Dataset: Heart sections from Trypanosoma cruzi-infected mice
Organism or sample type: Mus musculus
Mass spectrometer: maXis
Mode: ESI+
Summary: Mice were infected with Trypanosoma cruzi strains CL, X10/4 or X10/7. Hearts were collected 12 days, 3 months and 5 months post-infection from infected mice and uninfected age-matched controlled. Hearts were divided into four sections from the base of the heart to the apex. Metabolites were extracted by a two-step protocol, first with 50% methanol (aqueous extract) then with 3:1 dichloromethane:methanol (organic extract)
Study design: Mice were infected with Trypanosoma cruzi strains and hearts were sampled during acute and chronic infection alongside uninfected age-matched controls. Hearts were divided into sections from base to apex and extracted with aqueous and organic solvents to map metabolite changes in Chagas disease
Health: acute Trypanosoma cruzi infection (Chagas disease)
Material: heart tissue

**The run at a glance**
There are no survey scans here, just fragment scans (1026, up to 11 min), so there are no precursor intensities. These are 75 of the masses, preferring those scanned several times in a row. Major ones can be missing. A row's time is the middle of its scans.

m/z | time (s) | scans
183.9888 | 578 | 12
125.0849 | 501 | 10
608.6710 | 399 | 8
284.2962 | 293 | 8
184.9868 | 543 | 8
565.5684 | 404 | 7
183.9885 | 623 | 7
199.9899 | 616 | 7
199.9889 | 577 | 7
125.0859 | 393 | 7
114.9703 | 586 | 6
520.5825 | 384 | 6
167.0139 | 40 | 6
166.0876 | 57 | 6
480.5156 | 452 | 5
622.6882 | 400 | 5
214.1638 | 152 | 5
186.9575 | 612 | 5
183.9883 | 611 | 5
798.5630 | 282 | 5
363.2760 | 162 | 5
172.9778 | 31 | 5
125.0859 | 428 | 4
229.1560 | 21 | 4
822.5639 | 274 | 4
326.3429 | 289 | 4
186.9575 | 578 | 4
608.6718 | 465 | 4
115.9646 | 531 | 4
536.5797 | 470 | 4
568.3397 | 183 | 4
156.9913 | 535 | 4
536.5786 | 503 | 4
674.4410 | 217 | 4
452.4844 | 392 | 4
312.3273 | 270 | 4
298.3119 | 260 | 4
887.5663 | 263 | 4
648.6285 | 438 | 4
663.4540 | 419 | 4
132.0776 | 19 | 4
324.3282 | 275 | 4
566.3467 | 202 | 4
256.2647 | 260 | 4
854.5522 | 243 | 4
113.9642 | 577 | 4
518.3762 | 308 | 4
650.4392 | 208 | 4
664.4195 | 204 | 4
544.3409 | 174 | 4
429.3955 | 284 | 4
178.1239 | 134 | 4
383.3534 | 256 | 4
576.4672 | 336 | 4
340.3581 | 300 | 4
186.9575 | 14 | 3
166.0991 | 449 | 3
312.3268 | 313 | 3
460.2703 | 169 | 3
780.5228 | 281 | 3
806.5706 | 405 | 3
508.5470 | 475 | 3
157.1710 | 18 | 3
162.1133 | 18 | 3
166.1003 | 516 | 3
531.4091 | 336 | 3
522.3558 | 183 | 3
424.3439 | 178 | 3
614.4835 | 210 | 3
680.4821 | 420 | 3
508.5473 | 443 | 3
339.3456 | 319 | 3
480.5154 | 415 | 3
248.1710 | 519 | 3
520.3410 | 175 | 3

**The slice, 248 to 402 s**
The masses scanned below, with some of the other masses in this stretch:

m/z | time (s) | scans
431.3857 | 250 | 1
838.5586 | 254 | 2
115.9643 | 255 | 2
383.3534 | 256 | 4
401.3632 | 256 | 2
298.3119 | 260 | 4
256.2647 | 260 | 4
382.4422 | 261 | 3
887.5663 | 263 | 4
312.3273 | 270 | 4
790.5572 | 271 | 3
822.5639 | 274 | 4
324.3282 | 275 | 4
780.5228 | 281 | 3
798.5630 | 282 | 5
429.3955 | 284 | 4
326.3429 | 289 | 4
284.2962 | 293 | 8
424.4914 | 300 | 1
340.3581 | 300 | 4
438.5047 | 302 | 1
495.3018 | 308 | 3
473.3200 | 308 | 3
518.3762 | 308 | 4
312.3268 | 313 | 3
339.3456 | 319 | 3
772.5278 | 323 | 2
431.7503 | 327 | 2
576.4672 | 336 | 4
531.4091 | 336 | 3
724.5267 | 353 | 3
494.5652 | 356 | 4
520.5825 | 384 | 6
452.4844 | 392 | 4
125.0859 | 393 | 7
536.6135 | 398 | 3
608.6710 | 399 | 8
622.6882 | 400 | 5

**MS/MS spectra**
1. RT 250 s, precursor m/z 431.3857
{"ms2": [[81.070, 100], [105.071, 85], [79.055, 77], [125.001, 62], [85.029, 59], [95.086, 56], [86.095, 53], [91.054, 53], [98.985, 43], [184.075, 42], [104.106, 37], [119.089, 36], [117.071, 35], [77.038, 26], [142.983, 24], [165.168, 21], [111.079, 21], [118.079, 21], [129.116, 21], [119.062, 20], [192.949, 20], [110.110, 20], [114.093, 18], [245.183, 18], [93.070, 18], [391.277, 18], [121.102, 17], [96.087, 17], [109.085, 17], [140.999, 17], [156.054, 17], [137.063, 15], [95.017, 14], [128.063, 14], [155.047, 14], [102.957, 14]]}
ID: Fragments with one fitting formula: 121.102 C9H13+, 114.093 C6H12NO+, 105.071 C8H9+, 104.106 C5H14NO+, 95.086 C7H11+, 81.070 C6H9+, 79.055 C6H7+.

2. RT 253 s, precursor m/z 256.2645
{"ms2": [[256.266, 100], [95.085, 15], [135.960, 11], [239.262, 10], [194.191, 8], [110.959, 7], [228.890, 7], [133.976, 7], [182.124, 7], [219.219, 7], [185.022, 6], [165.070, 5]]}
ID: The ion is C16H34NO+. A better scan would help confirm this.

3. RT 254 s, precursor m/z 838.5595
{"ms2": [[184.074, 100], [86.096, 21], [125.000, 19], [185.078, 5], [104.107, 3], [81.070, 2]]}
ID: Ion formula probably C44H82NNaO10P+. Another ion of the same compound would help confirm this. Estimated probability 0.75.
Peaks:
86.096 C5H12N+

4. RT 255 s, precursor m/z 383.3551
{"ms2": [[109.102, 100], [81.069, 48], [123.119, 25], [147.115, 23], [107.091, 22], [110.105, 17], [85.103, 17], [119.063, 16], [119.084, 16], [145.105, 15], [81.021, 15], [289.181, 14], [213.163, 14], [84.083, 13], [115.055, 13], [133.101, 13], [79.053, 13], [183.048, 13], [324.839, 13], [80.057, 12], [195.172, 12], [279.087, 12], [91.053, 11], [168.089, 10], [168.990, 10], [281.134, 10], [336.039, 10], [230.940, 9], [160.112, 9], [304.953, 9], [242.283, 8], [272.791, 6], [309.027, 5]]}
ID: Fragments with one fitting formula: 115.055 C9H7+, 109.102 C8H13+.

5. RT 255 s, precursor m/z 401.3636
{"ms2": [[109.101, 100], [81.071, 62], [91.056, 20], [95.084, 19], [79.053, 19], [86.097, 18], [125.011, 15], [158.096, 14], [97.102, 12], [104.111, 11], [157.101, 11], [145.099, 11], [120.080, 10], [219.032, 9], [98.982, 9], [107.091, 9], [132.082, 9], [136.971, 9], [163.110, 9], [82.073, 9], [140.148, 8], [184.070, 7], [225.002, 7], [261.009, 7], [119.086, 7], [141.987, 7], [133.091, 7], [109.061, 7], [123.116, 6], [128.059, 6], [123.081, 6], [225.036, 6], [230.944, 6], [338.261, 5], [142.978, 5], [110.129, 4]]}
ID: Fragments with one fitting formula: 119.086 C9H11+, 97.102 C7H13+, 86.097 C5H12N+, 81.071 C6H9+. Formula candidates: C25H45N4+, score 0.11.

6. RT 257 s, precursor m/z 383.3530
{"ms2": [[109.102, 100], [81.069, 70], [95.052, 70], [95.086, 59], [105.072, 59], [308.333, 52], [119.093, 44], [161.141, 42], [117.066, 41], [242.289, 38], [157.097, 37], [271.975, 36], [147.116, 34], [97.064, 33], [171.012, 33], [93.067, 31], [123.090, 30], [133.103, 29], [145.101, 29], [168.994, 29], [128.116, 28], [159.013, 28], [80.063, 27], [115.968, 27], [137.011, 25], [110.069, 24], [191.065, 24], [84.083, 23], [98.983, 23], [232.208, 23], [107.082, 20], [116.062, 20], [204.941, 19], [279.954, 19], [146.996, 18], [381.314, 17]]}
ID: Ion formula probably C24H47O3+.

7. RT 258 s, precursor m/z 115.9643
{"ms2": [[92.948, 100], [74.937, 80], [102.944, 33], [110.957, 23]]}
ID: Likely inorganic or metal-containing ion. Estimated probability 0.80.

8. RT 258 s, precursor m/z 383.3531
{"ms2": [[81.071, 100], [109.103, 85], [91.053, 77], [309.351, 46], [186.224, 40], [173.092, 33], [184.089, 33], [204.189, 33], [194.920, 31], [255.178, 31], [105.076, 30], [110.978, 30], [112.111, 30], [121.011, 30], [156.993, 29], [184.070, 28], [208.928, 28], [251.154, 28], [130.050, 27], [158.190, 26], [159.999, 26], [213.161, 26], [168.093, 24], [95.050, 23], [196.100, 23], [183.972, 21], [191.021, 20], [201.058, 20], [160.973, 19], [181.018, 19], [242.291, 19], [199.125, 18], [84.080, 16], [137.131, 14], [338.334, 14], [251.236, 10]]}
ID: Neutral losses: CH3NO to 338.334, C2H2O3 to 309.351. Fragments with one fitting formula: 158.190 C10H24N+, 112.111 C7H14N+, 109.103 C8H13+, 95.050 C6H7O+, 84.080 C5H10N+, 81.071 C6H9+.

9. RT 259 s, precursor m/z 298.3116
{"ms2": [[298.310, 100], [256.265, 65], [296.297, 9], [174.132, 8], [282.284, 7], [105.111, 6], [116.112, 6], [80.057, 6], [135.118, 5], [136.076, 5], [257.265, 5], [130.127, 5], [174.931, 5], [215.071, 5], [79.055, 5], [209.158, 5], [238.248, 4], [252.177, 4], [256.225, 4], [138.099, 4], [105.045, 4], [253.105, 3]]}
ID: Likely formula C19H39NO ([M+H]+, ion C19H40NO+). Estimated probability 0.83.
Peaks:
298.310 C19H40NO+ precursor
256.265 C16H34NO+
135.118 C10H15+
79.055 C6H7+
Ranked candidates for C19H39NO [M+H]+:
Hexadecanoic acid propylamide, CCCCCCCCCCCCCCCC(=O)NCCC: 0.39
none of these: 0.61

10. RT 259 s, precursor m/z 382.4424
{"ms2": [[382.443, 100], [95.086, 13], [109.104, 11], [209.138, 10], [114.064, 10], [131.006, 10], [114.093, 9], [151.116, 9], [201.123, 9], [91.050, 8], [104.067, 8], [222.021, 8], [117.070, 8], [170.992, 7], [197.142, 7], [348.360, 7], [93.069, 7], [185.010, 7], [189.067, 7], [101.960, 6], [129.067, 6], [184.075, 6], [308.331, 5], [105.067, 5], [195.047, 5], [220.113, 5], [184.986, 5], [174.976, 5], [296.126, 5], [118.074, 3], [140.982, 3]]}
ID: Fragments with one fitting formula: 114.093 C6H12NO+, 95.086 C7H11+.

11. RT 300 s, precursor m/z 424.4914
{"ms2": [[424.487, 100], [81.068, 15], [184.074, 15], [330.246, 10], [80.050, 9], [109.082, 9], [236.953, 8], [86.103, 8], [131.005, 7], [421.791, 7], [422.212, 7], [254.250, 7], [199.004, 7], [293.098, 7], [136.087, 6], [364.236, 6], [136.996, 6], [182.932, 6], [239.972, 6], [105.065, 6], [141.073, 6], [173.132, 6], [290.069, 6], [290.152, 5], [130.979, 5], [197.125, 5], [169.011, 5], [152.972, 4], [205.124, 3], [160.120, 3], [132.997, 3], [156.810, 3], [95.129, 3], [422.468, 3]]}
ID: Fragments with one fitting formula: 105.065 C3H9N2O2+, 80.050 C5H6N+.

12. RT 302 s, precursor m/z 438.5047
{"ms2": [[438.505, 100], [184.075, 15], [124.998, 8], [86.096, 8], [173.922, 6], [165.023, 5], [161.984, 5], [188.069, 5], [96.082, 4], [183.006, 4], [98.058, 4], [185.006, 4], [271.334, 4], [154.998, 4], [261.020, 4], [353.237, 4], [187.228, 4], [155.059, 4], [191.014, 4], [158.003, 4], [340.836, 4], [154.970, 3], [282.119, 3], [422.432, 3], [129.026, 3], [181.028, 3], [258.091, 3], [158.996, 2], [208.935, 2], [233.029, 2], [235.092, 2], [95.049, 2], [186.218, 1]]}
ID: Fragments with one fitting formula: 96.082 C6H10N+, 86.096 C5H12N+.

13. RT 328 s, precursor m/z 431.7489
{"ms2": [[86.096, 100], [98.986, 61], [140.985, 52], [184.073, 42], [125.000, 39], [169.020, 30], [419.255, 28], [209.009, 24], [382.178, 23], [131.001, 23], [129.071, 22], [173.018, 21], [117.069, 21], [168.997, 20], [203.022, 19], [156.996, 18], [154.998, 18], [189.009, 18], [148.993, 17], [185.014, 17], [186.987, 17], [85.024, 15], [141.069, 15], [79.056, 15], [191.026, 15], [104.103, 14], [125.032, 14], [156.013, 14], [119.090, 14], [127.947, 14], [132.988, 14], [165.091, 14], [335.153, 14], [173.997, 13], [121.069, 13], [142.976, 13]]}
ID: Fragments with one fitting formula: 129.071 C10H9+, 86.096 C5H12N+.

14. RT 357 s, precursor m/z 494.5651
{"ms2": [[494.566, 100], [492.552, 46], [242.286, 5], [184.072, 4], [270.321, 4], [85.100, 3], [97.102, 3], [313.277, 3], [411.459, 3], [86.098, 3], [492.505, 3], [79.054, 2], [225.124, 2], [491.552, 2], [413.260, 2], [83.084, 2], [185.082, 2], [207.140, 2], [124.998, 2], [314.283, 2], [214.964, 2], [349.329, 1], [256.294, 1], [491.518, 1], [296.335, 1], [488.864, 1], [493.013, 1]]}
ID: Ion formula probably C34H72N+.

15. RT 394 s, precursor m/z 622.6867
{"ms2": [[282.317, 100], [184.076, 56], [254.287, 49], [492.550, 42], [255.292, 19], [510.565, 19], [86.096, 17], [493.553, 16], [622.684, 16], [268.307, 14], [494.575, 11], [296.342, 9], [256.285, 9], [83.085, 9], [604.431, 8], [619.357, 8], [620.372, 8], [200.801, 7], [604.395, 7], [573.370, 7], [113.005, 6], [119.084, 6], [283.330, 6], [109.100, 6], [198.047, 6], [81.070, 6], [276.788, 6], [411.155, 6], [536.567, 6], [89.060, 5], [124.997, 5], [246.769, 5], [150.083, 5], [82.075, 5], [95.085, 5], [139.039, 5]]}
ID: Fragments with one fitting formula: 89.060 C4H9O2+, 86.096 C5H12N+, 83.085 C6H11+.

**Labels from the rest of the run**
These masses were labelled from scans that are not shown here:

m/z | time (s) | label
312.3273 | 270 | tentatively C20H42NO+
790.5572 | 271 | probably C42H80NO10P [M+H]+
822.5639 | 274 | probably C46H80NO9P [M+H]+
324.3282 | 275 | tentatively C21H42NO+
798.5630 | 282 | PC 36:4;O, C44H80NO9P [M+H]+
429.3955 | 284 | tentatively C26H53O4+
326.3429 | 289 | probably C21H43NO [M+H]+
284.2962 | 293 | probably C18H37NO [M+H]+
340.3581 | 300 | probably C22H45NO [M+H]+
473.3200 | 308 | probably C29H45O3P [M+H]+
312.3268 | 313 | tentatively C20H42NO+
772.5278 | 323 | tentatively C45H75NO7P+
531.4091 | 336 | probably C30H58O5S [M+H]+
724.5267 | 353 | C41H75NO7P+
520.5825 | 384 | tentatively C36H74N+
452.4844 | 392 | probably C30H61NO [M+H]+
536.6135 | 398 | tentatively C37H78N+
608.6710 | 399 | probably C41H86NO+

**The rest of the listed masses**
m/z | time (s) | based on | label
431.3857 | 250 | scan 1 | not assigned
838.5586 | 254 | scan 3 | tentatively C44H82NNaO10P+
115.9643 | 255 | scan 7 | probably an inorganic or metal-containing ion
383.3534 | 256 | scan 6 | tentatively C24H47O3+
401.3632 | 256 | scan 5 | not assigned
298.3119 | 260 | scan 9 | probably C19H39NO [M+H]+
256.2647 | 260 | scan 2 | probably C16H34NO+
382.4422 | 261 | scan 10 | not assigned
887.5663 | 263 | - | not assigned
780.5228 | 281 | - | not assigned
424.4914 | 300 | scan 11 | not assigned
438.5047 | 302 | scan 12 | not assigned
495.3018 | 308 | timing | probably [M+Na]+ of the molecule that gives 473.3200 (C29H45O3P)
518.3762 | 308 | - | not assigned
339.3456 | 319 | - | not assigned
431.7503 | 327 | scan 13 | not assigned
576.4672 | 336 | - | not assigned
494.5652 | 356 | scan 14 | tentatively C34H72N+
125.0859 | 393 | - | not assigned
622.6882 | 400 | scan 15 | not assigned

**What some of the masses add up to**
- At 308 s, 2 masses probably come from one molecule, C29H45O3P: 473.3200 [M+H]+ and 495.3018 [M+Na]+.